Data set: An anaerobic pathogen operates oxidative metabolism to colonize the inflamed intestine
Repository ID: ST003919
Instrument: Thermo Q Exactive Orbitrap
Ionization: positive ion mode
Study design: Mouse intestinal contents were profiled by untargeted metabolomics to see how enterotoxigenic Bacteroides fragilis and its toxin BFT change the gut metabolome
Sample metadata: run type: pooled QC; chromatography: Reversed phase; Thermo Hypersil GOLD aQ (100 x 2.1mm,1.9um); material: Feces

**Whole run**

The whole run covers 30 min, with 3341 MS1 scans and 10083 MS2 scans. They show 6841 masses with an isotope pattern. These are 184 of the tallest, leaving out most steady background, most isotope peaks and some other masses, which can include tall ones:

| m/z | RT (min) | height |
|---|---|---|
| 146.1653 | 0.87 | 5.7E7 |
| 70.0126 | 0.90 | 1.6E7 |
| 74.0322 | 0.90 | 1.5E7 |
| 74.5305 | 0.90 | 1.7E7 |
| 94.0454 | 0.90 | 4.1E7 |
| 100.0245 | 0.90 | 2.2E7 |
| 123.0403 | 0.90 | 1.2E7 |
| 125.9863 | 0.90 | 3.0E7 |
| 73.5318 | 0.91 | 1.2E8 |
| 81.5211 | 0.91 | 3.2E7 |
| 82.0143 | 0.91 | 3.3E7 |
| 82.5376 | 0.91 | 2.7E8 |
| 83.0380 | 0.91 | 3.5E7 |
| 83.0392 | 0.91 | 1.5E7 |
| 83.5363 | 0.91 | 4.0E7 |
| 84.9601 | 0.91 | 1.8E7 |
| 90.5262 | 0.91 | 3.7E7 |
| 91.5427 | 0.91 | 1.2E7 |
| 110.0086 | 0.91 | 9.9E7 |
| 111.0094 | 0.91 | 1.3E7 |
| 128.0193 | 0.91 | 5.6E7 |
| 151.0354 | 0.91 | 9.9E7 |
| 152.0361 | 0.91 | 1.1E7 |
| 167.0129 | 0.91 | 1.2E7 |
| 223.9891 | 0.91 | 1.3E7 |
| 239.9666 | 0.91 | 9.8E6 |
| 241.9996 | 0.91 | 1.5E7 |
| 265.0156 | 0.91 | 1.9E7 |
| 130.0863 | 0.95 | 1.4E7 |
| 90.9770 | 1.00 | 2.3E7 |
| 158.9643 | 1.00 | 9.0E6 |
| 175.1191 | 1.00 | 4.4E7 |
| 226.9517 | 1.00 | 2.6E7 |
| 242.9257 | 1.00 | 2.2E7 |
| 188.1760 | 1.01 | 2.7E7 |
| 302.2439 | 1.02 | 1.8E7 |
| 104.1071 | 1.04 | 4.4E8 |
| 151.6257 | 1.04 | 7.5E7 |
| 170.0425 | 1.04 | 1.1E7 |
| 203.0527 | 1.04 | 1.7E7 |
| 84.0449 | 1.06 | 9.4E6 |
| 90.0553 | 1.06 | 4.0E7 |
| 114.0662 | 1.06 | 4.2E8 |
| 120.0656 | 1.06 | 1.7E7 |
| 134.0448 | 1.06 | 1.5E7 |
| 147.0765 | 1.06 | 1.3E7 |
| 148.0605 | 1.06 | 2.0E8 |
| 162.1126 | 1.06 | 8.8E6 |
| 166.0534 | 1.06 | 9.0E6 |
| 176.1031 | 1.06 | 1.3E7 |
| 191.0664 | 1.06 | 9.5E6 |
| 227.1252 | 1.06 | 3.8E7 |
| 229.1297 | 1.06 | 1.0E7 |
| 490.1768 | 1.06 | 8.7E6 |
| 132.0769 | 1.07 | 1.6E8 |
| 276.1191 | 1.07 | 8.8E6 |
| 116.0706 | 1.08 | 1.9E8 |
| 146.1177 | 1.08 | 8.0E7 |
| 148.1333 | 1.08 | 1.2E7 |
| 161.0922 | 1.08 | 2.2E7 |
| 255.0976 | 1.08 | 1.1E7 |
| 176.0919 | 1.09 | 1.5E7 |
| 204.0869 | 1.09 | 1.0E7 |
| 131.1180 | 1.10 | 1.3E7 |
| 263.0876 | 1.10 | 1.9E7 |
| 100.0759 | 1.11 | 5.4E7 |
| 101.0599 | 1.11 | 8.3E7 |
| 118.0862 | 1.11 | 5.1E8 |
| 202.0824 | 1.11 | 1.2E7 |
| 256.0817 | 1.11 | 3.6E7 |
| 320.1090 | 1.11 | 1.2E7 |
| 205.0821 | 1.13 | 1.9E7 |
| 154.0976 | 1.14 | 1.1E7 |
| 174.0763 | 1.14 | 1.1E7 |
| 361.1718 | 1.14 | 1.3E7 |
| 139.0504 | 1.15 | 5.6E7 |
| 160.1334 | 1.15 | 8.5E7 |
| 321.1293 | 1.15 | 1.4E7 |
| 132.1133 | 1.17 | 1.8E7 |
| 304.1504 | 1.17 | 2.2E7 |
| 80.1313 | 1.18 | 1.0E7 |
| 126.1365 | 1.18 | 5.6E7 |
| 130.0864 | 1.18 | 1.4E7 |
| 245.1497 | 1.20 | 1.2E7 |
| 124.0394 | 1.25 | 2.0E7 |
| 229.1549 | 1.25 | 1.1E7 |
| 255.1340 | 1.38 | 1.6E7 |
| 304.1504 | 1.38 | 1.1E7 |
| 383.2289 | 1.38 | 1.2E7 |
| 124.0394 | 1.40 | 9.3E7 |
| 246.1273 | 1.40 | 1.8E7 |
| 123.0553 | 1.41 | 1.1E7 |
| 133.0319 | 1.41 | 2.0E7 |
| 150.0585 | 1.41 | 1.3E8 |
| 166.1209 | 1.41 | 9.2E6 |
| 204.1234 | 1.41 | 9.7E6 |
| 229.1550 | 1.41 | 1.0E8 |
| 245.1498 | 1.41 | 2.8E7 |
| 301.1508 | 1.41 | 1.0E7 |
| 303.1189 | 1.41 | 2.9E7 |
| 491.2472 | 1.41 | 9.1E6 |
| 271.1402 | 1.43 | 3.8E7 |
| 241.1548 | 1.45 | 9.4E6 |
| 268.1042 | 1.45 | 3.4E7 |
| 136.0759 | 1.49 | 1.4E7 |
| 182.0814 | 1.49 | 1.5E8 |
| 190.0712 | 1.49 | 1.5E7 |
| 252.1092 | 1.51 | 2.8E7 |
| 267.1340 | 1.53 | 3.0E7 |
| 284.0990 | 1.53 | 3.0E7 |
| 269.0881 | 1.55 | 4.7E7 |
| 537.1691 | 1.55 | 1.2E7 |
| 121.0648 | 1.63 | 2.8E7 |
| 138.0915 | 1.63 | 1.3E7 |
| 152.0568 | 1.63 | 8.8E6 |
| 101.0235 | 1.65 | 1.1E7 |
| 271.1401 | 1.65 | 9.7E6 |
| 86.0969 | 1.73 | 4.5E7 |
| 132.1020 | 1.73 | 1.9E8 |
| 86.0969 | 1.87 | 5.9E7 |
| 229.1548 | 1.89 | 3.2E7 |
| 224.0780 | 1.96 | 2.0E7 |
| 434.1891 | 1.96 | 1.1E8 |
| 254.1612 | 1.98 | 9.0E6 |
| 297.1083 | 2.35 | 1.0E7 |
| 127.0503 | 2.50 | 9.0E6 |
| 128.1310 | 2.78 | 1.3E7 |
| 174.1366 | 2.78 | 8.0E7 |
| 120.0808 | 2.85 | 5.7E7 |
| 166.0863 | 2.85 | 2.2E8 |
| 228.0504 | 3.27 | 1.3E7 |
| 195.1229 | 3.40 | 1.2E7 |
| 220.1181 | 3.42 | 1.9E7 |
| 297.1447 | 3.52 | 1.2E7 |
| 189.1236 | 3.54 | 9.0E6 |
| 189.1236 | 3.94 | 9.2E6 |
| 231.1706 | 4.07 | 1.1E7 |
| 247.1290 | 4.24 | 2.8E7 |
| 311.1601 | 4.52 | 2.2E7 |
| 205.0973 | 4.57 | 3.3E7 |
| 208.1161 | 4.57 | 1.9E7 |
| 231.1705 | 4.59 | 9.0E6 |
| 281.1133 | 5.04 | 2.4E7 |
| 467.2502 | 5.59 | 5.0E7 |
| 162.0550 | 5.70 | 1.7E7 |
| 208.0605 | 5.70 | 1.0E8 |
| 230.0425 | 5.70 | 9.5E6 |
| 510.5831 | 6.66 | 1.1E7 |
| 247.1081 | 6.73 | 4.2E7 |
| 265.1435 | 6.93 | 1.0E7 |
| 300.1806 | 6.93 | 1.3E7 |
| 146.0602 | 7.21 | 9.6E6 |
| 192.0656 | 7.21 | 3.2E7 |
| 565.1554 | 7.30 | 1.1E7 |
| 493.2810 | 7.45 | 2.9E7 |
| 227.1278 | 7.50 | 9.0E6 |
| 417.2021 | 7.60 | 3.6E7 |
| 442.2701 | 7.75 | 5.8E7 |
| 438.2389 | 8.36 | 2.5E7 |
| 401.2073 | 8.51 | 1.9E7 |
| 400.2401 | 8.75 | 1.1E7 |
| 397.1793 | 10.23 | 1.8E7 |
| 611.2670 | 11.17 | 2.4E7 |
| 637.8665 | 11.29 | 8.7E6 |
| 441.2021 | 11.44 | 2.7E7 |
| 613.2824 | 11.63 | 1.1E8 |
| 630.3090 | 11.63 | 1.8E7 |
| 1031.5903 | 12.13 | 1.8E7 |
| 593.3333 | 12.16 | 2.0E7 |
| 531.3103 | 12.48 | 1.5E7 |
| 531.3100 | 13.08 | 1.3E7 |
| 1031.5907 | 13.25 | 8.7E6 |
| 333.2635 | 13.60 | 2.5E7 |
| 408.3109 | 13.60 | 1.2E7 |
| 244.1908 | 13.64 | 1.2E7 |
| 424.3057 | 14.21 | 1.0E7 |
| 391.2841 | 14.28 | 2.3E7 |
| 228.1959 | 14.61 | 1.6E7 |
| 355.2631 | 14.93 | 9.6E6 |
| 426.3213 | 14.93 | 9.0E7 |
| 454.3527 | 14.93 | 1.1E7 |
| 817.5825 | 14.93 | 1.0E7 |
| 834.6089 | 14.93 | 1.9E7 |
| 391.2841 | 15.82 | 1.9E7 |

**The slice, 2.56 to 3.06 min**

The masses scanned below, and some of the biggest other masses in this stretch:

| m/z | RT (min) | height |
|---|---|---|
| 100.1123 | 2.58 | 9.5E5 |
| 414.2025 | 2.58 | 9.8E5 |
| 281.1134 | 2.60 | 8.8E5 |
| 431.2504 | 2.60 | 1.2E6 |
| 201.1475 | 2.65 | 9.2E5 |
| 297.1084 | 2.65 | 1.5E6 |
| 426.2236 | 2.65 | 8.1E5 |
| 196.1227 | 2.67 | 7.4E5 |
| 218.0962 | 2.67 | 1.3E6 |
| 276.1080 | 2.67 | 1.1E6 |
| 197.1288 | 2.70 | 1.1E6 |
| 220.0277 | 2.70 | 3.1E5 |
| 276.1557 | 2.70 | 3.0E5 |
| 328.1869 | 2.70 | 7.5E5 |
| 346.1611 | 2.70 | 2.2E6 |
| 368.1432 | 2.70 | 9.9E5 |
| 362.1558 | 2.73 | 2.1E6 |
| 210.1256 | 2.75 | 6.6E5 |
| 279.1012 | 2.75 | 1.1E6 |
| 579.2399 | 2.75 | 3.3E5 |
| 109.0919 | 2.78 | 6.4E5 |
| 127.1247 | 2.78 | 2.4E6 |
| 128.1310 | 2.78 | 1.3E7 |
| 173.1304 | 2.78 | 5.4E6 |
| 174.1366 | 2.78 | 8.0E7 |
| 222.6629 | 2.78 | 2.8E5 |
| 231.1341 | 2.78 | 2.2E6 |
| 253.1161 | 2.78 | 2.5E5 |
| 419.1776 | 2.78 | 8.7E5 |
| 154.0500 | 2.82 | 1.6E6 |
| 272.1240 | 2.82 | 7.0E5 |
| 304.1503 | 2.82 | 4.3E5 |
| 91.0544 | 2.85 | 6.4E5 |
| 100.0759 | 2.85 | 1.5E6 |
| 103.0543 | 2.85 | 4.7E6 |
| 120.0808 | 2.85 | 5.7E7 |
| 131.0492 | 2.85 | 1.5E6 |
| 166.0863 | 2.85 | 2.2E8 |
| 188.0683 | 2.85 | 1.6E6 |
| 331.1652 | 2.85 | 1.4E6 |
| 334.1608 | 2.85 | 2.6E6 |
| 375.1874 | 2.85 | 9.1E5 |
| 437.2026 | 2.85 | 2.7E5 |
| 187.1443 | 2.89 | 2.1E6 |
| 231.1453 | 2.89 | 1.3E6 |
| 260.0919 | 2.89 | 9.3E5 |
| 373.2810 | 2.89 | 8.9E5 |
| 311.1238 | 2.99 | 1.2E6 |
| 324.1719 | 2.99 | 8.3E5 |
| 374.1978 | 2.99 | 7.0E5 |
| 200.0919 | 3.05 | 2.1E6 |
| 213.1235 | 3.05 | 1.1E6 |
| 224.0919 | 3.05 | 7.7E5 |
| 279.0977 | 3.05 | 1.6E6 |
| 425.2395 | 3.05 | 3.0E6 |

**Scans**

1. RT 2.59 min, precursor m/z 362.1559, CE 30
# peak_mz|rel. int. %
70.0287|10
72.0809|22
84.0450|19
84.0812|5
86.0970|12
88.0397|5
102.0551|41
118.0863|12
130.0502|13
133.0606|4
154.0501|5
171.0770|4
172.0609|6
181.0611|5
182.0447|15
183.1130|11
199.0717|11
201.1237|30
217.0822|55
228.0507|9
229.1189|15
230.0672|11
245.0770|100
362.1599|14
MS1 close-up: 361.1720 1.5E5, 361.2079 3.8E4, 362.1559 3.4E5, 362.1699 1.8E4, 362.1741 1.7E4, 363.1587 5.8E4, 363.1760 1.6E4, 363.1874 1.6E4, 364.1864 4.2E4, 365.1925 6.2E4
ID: Ion C14H24N3O8+, likely [M+H]+ of C14H23N3O8; structure open.
Peaks: 70.0287 = C3H4NO+; 72.0809 = C4H10N+; 84.0450 = C4H6NO+; 84.0812 = C5H10N+; 86.0970 = C5H12N+; 88.0397 = C3H6NO2+; 102.0551 = C4H8NO2+; 118.0863 = C5H12NO2+; 130.0502 = C5H8NO3+; 133.0606 = C4H9N2O3+; 154.0501 = C7H8NO3+; 171.0770 = C7H11N2O3+; 172.0609 = C7H10NO4+; 181.0611 = C8H9N2O3+; 182.0447 = C8H8NO4+; 183.1130 = C9H15N2O2+; 199.0717 = C8H11N2O4+; 201.1237 = C9H17N2O3+; 217.0822 = C8H13N2O5+; 228.0507 = C9H10NO6+; 229.1189 = C10H17N2O4+; 245.0770 = C9H13N2O6+; 362.1599 = C14H24N3O8+ (precursor)
Candidates for C14H23N3O8 [M+H]+, with the chance of each: Asp-Glu-Val, CC(C)C(NC(=O)C(CCC(=O)O)NC(=O)C(N)CC(=O)O)C(=O)O (0.45); something else (0.55)

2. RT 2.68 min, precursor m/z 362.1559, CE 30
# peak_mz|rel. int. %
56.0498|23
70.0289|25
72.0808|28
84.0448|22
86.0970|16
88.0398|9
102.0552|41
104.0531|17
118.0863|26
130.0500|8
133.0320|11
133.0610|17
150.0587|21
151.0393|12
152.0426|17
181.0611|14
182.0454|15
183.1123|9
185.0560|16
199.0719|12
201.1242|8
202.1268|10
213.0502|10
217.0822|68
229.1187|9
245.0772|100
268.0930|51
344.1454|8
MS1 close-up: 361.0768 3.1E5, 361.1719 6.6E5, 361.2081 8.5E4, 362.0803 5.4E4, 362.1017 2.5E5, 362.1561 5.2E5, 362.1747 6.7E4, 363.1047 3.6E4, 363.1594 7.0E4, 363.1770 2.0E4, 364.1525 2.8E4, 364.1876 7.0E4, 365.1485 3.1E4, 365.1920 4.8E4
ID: Ion C14H24N3O8+, likely [M+H]+ of C14H23N3O8; structure open.
Peaks: 56.0498 = C3H6N+; 70.0289 = C3H4NO+; 72.0808 = C4H10N+; 84.0448 = C4H6NO+; 86.0970 = C5H12N+; 88.0398 = C3H6NO2+; 102.0552 = C4H8NO2+; 118.0863 = C5H12NO2+; 130.0500 = C5H8NO3+; 133.0610 = C4H9N2O3+; 151.0393 = C8H7O3+; 181.0611 = C8H9N2O3+; 182.0454 = C8H8NO4+; 183.1123 = C9H15N2O2+; 185.0560 = C7H9N2O4+; 199.0719 = C8H11N2O4+; 201.1242 = C9H17N2O3+; 213.0502 = C8H9N2O5+; 217.0822 = C8H13N2O5+; 229.1187 = C10H17N2O4+; 245.0772 = C9H13N2O6+; 268.0930 = C11H14N3O5+; 344.1454 = C14H22N3O7+ loss of H2O
Candidates for C14H23N3O8 [M+H]+, with the chance of each: Asp-Glu-Val, CC(C)C(NC(=O)C(CCC(=O)O)NC(=O)C(N)CC(=O)O)C(=O)O (0.48); something else (0.52)

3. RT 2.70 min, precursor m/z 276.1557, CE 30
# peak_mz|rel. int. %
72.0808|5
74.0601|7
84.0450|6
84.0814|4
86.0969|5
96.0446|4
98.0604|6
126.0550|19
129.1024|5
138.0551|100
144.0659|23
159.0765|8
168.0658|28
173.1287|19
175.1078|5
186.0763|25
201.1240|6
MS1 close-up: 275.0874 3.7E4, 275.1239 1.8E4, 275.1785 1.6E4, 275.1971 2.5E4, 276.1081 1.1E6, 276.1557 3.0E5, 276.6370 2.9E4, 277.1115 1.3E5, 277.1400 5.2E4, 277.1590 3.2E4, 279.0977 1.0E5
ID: Ion C11H22N3O5+, likely [M+H]+ of C11H21N3O5; structure open.
Peaks: 72.0808 = C4H10N+; 74.0601 = C3H8NO+; 84.0450 = C4H6NO+; 84.0814 = C5H10N+; 86.0969 = C5H12N+; 96.0446 = C5H6NO+; 98.0604 = C5H8NO+; 126.0550 = C6H8NO2+; 129.1024 = C6H13N2O+; 138.0551 = C7H8NO2+; 144.0659 = C6H10NO3+; 159.0765 = C6H11N2O3+; 168.0658 = C8H10NO3+; 173.1287 = C8H17N2O2+; 175.1078 = C7H15N2O3+; 186.0763 = C8H12NO4+ loss of C3H10N2O; 201.1240 = C9H17N2O3+ loss of C2H5NO2

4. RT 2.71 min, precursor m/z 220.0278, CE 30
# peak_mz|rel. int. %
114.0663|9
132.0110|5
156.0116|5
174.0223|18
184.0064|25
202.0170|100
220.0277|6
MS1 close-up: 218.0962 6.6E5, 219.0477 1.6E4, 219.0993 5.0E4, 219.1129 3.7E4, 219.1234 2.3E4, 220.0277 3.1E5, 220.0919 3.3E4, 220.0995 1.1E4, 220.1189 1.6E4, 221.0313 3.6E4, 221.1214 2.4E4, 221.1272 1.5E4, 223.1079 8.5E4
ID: Ion C7H10NO5S+, likely [M+H]+ of C7H9NO5S; structure open. Class: Carboxylic acids and derivatives.
Peaks: 132.0110 = C4H6NO2S+ loss of C3H4O3; 156.0116 = C6H6NO2S+ loss of CH2O2 + H2O; 174.0223 = C6H8NO3S+ loss of CH2O2; 184.0064 = C7H6NO3S+ loss of 2 H2O; 202.0170 = C7H8NO4S+ loss of H2O; 220.0277 = C7H10NO5S+ (precursor)
Candidates for C7H9NO5S [M+H]+, with the chance of each: O=C(O)CC1SCC(C(=O)O)NC1=O (in silico) (0.09); O=C(O)C=CC(=O)NC(CS)C(=O)O (in silico) (0.04); something else (0.87)

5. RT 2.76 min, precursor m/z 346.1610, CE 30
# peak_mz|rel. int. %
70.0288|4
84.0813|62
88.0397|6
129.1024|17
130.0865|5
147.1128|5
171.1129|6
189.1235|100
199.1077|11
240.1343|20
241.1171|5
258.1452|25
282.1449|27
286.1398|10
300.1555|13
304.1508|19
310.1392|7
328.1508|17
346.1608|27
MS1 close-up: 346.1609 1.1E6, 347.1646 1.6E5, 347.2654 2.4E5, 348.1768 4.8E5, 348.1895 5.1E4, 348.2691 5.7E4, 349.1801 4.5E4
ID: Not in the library, but it fragments like N5-Acetyl-N2-gamma-L-glutamyl-L-ornithine (CC(=O)NCCCC(NC(=O)CCC(N)C(=O)O)C(=O)O) offset by +42.0106 = +C2H2O. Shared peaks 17, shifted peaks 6. Formula C14H23N3O7, [M+H]+. The link is tentative.
Peaks: 70.0288 = C3H4NO+; 84.0813 = C5H10N+; 88.0397 = C3H6NO2+; 129.1024 = C6H13N2O+; 130.0865 = C6H12NO2+; 147.1128 = C6H15N2O2+; 171.1129 = C8H15N2O2+; 189.1235 = C8H17N2O3+; 199.1077 = C9H15N2O3+; 240.1343 = C11H18N3O3+; 258.1452 = C11H20N3O4+ loss of C3H4O3; 282.1449 = C13H20N3O4+ loss of CH2O2 + H2O; 286.1398 = C12H20N3O5+ loss of C2H4O2; 300.1555 = C13H22N3O5+ loss of CH2O2; 304.1508 = C12H22N3O6+ loss of C2H2O; 328.1508 = C14H22N3O6+ loss of H2O; 346.1608 = C14H24N3O7+ (precursor)

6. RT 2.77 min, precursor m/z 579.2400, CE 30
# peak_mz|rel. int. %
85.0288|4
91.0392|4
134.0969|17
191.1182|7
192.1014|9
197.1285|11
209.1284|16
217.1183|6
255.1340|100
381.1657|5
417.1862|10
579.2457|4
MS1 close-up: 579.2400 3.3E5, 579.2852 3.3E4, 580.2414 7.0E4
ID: Ion formula probably C24H39N2O14+.
Peaks: 85.0288 = C4H5O2+; 91.0392 = C3H7O3+; 134.0969 = C9H12N+; 191.1182 = C11H15N2O+; 192.1014 = C11H14NO2+; 197.1285 = C10H17N2O2+; 209.1284 = C11H17N2O2+; 217.1183 = C9H17N2O4+; 255.1340 = C12H19N2O4+; 381.1657 = C18H25N2O7+; 417.1862 = C18H29N2O9+; 579.2457 = C24H39N2O14+ (precursor)

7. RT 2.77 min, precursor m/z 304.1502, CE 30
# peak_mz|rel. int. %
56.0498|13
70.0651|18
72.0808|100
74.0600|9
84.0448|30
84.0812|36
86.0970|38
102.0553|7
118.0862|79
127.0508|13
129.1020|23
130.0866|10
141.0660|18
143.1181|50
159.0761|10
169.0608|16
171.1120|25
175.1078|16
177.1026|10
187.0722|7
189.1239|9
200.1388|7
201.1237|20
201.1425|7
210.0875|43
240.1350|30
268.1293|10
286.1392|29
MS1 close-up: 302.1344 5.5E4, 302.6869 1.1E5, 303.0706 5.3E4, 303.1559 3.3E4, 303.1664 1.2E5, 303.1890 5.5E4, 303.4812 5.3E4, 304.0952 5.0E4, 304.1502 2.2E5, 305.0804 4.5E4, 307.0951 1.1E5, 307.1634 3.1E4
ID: Ion formula probably C12H22N3O6+. The call may need more than this one scan.
Peaks: 56.0498 = C3H6N+; 70.0651 = C4H8N+; 72.0808 = C4H10N+; 74.0600 = C3H8NO+; 84.0448 = C4H6NO+; 84.0812 = C5H10N+; 86.0970 = C5H12N+; 102.0553 = C4H8NO2+; 118.0862 = C5H12NO2+; 127.0508 = C5H7N2O2+; 129.1020 = C6H13N2O+; 130.0866 = C6H12NO2+; 141.0660 = C6H9N2O2+; 143.1181 = C7H15N2O+; 159.0761 = C6H11N2O3+; 169.0608 = C7H9N2O3+; 171.1120 = C8H15N2O2+; 175.1078 = C7H15N2O3+; 177.1026 = C10H13N2O+; 187.0722 = C7H11N2O4+; 189.1239 = C8H17N2O3+; 200.1388 = C9H18N3O2+; 201.1237 = C9H17N2O3+; 210.0875 = C9H12N3O3+; 240.1350 = C11H18N3O3+ loss of CH2O2 + H2O; 268.1293 = C12H18N3O4+ loss of 2 H2O; 286.1392 = C12H20N3O5+ loss of H2O

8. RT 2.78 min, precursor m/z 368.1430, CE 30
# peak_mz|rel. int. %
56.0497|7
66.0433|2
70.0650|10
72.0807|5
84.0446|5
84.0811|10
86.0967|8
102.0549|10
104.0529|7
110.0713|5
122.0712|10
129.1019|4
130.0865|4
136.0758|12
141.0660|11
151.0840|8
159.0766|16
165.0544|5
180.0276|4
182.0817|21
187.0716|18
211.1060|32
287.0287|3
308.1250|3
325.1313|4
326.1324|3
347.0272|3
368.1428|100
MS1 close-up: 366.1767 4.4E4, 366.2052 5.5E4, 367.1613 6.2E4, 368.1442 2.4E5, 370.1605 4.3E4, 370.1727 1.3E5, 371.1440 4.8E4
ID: Appears at about the same time as scan 5, and the two masses fit one molecule, C14H23N3O7, as [M+H]+ there and [M+Na]+ here. That would make the ion C14H23N3NaO7+.
Peaks: 56.0497 = C3H6N+; 70.0650 = C4H8N+; 72.0807 = C4H10N+; 84.0446 = C4H6NO+; 84.0811 = C5H10N+; 86.0967 = C5H12N+; 102.0549 = C4H8NO2+; 110.0713 = C5H8N3+; 122.0712 = C6H8N3+; 129.1019 = C6H13N2O+; 130.0865 = C6H12NO2+; 136.0758 = C8H10NO+; 141.0660 = C6H9N2O2+; 151.0840 = C6H12N2NaO+; 159.0766 = C6H11N2O3+; 165.0544 = C9H9O3+; 180.0276 = C6H7NNaO4+; 182.0817 = C9H12NO3+; 187.0716 = C7H11N2O4+; 211.1060 = C8H16N2NaO3+; 308.1250 = C14H18N3O5+; 326.1324 = C12H21N3NaO6+ loss of C2H2O; 368.1428 = C14H23N3NaO7+ (precursor)

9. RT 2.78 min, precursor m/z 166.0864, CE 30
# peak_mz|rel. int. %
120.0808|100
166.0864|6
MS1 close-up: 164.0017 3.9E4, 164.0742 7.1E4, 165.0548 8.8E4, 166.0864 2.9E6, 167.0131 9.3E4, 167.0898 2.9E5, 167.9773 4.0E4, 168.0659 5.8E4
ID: Phenylalanine, C9H11NO2, [M+H]+, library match (level 2). SMILES OC(=O)C(N)Cc1ccccc1. Compound class: Organic acids and derivatives / Carboxylic acids and derivatives.
Peaks: 120.0808 = C8H10N+ loss of CH2O2; 166.0864 = C9H12NO2+ (precursor)

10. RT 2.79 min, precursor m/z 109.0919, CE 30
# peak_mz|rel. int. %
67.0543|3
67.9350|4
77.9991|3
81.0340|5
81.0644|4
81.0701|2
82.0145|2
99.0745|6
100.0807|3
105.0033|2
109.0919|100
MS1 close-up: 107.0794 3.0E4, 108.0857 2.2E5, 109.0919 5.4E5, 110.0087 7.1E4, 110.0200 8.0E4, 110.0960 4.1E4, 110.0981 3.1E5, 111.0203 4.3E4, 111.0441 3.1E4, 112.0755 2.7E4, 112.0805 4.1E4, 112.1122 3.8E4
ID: No confident formula. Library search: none.

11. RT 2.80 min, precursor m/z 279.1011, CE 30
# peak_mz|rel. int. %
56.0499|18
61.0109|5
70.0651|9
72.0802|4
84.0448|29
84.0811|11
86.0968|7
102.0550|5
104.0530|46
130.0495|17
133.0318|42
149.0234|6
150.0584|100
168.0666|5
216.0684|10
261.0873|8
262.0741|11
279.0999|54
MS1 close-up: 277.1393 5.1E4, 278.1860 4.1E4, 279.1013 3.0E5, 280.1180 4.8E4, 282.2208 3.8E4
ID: gamma-Glutamylmethionine, C10H18N2O5S, [M+H]+, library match (level 2). SMILES CSCCC(NC(=O)CCC(N)C(=O)O)C(=O)O. Class: Organic acids and derivatives / Carboxylic acids and derivatives.
Peaks: 56.0499 = C3H6N+; 61.0109 = C2H5S+; 84.0448 = C4H6NO+; 102.0550 = C4H8NO2+ (*CCC(N)C(=O)O); 104.0530 = C4H10NS+; 130.0495 = C5H8NO3+ (*C(=O)CCC(N)C(=O)O); 133.0318 = C5H9O2S+ (*C(CCSC)C(=O)O); 150.0584 = C5H12NO2S+ (*NC(CCSC)C(=O)O); 168.0666 = C8H10NO3+; 216.0684 = C9H14NO3S+ loss of CH5NO2; 262.0741 = C10H16NO5S+ loss of NH3; 279.0999 = C10H19N2O5S+ (precursor)

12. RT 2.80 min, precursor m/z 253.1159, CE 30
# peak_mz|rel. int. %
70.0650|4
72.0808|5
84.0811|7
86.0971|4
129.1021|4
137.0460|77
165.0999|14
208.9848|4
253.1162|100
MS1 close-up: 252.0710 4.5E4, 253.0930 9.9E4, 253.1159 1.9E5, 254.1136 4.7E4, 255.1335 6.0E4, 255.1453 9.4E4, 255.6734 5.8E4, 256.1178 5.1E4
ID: Composition C10H18N2NaO4+; not identified further. This ion alone may not settle the call.

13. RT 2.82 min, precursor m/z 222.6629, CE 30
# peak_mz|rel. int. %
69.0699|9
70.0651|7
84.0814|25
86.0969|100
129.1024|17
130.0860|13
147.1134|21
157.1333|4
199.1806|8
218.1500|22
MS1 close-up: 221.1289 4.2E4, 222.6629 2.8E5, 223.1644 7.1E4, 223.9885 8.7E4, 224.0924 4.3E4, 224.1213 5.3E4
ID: No confident formula. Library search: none.

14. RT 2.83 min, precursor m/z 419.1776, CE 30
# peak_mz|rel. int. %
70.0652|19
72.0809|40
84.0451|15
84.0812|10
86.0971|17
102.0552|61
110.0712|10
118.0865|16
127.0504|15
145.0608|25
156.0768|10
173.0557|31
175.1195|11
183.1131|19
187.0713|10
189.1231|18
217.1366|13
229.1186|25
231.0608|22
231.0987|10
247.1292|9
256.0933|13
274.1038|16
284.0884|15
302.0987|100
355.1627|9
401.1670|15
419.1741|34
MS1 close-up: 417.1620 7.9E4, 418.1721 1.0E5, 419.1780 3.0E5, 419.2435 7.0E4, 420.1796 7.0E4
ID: Ion C16H27N4O9+, likely [M+H]+ of C16H26N4O9; structure open. Class: Polypeptides.
Peaks: 70.0652 = C4H8N+; 72.0809 = C4H10N+; 84.0451 = C4H6NO+; 84.0812 = C5H10N+; 86.0971 = C5H12N+; 102.0552 = C4H8NO2+; 110.0712 = C5H8N3+; 118.0865 = C5H12NO2+; 127.0504 = C5H7N2O2+; 145.0608 = C5H9N2O3+; 156.0768 = C6H10N3O2+; 173.0557 = C6H9N2O4+; 175.1195 = C6H15N4O2+; 183.1131 = C9H15N2O2+; 187.0713 = C7H11N2O4+; 189.1231 = C8H17N2O3+; 229.1186 = C10H17N2O4+; 231.0608 = C8H11N2O6+; 231.0987 = C9H15N2O5+; 247.1292 = C10H19N2O5+; 256.0933 = C10H14N3O5+; 274.1038 = C10H16N3O6+; 284.0884 = C11H14N3O6+; 302.0987 = C11H16N3O7+; 355.1627 = C15H23N4O6+ loss of CH2O2 + H2O; 401.1670 = C16H25N4O8+ loss of H2O; 419.1741 = C16H27N4O9+ (precursor)
Candidates for C16H26N4O9 [M+H]+, with the chance of each: CC(C)C(NC(=O)C(CCC(=O)O)NC(=O)CNC(=O)C(N)CC(=O)O)C(=O)O (in silico) (0.11); CC(C)C(NC(=O)C(CCC(=O)O)NC(=O)C(CC(=O)O)NC(=O)CN)C(=O)O (in silico) (0.03); something else (0.86)

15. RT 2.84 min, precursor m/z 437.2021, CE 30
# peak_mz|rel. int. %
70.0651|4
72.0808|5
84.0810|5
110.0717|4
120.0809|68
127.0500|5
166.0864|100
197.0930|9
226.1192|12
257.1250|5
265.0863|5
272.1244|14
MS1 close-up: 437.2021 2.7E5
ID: Low-mass fragments fit 120.0809 C8H10N+, 84.0810 C5H10N+. No confident formula. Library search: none.

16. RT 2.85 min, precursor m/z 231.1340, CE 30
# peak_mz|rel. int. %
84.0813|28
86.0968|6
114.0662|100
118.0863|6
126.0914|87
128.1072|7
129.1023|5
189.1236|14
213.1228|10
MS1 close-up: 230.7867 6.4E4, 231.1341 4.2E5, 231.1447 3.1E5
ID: Composition C10H19N2O4+; not identified further. Class: Carboxylic acids and derivatives.
Peaks: 84.0813 = C5H10N+; 86.0968 = C5H12N+; 118.0863 = C5H12NO2+; 126.0914 = C7H12NO+; 128.1072 = C7H14NO+; 129.1023 = C6H13N2O+; 189.1236 = C8H17N2O3+ loss of C2H2O; 213.1228 = C10H17N2O3+ loss of H2O

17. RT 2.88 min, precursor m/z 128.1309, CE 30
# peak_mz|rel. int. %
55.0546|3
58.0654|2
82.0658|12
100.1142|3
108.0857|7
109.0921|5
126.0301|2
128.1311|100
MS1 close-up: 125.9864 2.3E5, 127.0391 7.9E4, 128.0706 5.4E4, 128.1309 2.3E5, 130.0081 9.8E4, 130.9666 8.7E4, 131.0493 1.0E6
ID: Low-mass fragments fit 58.0654 C3H8N+, 55.0546 C4H7+. No confident formula. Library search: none.

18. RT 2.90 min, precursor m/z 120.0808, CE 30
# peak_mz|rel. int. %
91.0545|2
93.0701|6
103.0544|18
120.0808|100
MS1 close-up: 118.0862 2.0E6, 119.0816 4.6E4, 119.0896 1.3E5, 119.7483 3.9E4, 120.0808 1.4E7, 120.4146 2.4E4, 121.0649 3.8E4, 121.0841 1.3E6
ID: Comes out with scan 9, whose fragments include this mass, so it may be a piece formed before the scan. Without that clue: Composition C8H10N+; not identified further. May be an in-source fragment.
Peaks: 91.0545 = C7H7+ loss of CH3N; 93.0701 = C7H9+ loss of HCN; 103.0544 = C8H7+ loss of NH3; 120.0808 = C8H10N+ (precursor)

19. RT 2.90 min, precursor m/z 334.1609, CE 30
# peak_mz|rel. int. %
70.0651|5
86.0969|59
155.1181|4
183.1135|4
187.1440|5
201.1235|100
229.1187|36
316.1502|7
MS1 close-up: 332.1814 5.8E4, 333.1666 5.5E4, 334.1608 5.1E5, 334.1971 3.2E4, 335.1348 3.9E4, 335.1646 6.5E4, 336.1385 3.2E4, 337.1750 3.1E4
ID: Ion C13H24N3O7+, likely [M+H]+ of C13H23N3O7; structure open.
Peaks: 70.0651 = C4H8N+; 86.0969 = C5H12N+; 155.1181 = C8H15N2O+; 183.1135 = C9H15N2O2+; 187.1440 = C9H19N2O2+; 201.1235 = C9H17N2O3+; 229.1187 = C10H17N2O4+; 316.1502 = C13H22N3O6+ loss of H2O

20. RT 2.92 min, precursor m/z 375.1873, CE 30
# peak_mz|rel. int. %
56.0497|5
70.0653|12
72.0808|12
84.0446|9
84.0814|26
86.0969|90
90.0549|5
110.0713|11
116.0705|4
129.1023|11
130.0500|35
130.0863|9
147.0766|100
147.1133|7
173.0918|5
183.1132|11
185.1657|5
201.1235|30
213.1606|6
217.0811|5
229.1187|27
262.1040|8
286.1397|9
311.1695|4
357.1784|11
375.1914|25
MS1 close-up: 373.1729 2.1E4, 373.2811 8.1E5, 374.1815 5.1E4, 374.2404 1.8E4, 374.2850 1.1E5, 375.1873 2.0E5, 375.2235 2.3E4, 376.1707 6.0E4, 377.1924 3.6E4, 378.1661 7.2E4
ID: [M+H]+ of C15H26N4O7; a weak lead is Leu-Asp-Gln, CC(C)CC(N)C(=O)NC(CC(=O)O)C(=O)NC(CCC(N)=O)C(=O)O or something close to it.
Peaks: 56.0497 = C3H6N+; 70.0653 = C4H8N+; 72.0808 = C4H10N+; 84.0446 = C4H6NO+; 84.0814 = C5H10N+; 86.0969 = C5H12N+; 90.0549 = C3H8NO2+; 110.0713 = C5H8N3+; 116.0705 = C5H10NO2+; 129.1023 = C6H13N2O+; 130.0500 = C5H8NO3+; 130.0863 = C6H12NO2+; 147.0766 = C5H11N2O3+; 147.1133 = C6H15N2O2+; 173.0918 = C7H13N2O3+; 183.1132 = C9H15N2O2+; 185.1657 = C10H21N2O+; 201.1235 = C9H17N2O3+; 213.1606 = C11H21N2O2+; 229.1187 = C10H17N2O4+; 262.1040 = C9H16N3O6+; 286.1397 = C12H20N3O5+ loss of C3H7NO2; 357.1784 = C15H25N4O6+ loss of H2O; 375.1914 = C15H27N4O7+ (precursor)

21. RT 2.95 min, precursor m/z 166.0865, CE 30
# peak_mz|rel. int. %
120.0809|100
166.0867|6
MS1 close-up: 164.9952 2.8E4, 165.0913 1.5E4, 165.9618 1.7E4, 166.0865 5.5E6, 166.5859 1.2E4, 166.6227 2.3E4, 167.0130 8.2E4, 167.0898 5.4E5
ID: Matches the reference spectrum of Phenylalanine. Formula C9H11NO2, ion [M+H]+, structure c1cccc(CC(N)C(=O)O)c1. Compound class: Organic acids and derivatives / Carboxylic acids and derivatives.
Peaks: 120.0809 = C8H10N+ loss of CH2O2; 166.0867 = C9H12NO2+ (precursor)

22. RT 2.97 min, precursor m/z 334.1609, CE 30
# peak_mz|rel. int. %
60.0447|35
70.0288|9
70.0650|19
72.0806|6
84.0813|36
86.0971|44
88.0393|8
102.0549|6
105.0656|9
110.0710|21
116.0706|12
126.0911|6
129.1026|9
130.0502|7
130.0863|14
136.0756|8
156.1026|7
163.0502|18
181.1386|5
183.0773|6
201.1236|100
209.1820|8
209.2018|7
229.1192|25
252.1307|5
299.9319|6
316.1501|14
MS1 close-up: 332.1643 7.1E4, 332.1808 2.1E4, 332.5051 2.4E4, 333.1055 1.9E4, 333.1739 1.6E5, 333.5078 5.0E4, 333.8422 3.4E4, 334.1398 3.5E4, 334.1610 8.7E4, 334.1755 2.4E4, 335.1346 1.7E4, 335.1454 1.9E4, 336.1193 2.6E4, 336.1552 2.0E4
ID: Ion C13H24N3O7+, likely [M+H]+ of C13H23N3O7; structure open. A better scan would help confirm this. The spectrum may be mixed.
Peaks: 60.0447 = C2H6NO+; 70.0288 = C3H4NO+; 70.0650 = C4H8N+; 72.0806 = C4H10N+; 84.0813 = C5H10N+; 86.0971 = C5H12N+; 88.0393 = C3H6NO2+; 102.0549 = C4H8NO2+; 105.0656 = C3H9N2O2+; 110.0710 = C5H8N3+; 116.0706 = C5H10NO2+; 126.0911 = C7H12NO+; 129.1026 = C6H13N2O+; 130.0502 = C5H8NO3+; 130.0863 = C6H12NO2+; 136.0756 = C8H10NO+; 156.1026 = C8H14NO2+; 163.0502 = C8H7N2O2+; 183.0773 = C8H11N2O3+; 201.1236 = C9H17N2O3+; 229.1192 = C10H17N2O4+; 316.1501 = C13H22N3O6+ loss of H2O

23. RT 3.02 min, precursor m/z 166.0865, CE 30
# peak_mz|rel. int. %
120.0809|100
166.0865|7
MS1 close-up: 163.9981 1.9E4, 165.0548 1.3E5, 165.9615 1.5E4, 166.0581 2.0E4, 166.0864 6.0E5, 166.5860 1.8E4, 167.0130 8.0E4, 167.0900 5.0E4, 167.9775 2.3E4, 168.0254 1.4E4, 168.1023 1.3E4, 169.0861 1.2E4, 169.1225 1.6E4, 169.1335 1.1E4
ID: C9H11NO2, seen as [M+H]+. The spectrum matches Phenylalanine, NC(Cc1ccccc1)C(=O)O (MSI level 2). (Organic acids and derivatives > Carboxylic acids and derivatives).
Peaks: 120.0809 = C8H10N+ loss of CH2O2; 166.0865 = C9H12NO2+ (precursor)

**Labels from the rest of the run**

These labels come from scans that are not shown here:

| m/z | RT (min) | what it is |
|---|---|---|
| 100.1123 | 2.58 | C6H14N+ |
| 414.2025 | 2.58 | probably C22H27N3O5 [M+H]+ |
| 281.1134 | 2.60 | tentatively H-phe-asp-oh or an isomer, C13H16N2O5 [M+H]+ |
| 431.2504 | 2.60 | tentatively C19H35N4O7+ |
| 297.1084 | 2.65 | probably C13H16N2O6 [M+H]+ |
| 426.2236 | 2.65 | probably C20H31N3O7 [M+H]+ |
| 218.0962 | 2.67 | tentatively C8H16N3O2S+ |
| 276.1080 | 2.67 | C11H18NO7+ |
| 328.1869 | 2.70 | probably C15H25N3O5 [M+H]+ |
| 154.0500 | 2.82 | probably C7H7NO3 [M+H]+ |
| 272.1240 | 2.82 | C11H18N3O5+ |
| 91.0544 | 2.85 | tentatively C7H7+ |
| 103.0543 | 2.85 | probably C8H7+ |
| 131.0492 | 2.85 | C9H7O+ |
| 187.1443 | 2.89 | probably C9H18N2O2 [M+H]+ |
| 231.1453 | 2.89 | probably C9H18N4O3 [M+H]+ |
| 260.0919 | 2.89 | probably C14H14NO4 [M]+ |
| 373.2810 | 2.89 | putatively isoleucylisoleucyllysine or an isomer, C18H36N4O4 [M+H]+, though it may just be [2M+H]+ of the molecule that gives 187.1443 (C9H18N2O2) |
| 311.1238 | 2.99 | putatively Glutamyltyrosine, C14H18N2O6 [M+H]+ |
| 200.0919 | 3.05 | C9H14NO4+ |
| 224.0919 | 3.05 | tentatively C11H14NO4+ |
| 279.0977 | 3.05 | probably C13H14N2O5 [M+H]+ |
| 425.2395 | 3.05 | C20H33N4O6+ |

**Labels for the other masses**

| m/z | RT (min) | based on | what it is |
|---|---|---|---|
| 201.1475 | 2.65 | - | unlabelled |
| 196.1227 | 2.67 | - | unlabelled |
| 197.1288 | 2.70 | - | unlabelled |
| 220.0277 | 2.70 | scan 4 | probably C7H9NO5S [M+H]+ |
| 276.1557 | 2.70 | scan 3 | probably C11H21N3O5 [M+H]+ |
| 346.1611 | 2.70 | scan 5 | probably C14H23N3O7 [M+H]+ |
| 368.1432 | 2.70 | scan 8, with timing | probably [M+Na]+ of the molecule that gives 346.1611 (C14H23N3O7) |
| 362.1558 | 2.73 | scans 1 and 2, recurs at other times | probably C14H23N3O8 [M+H]+ (perhaps background, or a peak's tail) |
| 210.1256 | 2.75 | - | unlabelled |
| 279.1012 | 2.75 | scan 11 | putatively gamma-Glutamylmethionine, C10H18N2O5S [M+H]+ |
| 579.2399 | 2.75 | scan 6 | tentatively C24H39N2O14+ |
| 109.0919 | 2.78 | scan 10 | unlabelled |
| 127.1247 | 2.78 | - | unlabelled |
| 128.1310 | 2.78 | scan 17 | unlabelled |
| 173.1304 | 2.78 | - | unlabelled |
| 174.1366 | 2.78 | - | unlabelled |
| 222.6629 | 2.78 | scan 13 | unlabelled |
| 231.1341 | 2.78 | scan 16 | C10H19N2O4+ |
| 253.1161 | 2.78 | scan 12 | probably C10H18N2NaO4+ |
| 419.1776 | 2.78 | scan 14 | probably C16H26N4O9 [M+H]+ |
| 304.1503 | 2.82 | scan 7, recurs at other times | tentatively C12H22N3O6+ (perhaps background, or a peak's tail) |
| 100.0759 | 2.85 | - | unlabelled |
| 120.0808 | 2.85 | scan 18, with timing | C8H10N+, probably an in-source fragment of the molecule that gives 166.0863 (putatively Phenylalanine) |
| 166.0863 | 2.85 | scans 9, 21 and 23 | putatively Phenylalanine, C9H11NO2 [M+H]+ |
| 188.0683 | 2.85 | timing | probably [M+Na]+ of the molecule that gives 166.0863 (putatively Phenylalanine) |
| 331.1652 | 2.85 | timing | probably [2M+H]+ of the molecule that gives 166.0863 (putatively Phenylalanine) |
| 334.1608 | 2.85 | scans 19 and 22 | probably C13H23N3O7 [M+H]+ |
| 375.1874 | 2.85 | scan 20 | tentatively Leu-Asp-Gln or an isomer, C15H26N4O7 [M+H]+ |
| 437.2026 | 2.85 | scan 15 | unlabelled |
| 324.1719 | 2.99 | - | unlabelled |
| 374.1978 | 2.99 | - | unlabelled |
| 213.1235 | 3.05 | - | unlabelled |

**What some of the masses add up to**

- At 2.70 min, 2 masses probably come from one molecule, C14H23N3O7: 346.1611 [M+H]+ and 368.1432 [M+Na]+.
- At 2.85 min, 4 masses probably come from one molecule, putatively Phenylalanine (C9H11NO2): 166.0863 [M+H]+, 188.0683 [M+Na]+, 331.1652 [2M+H]+ and 120.0808 fragment.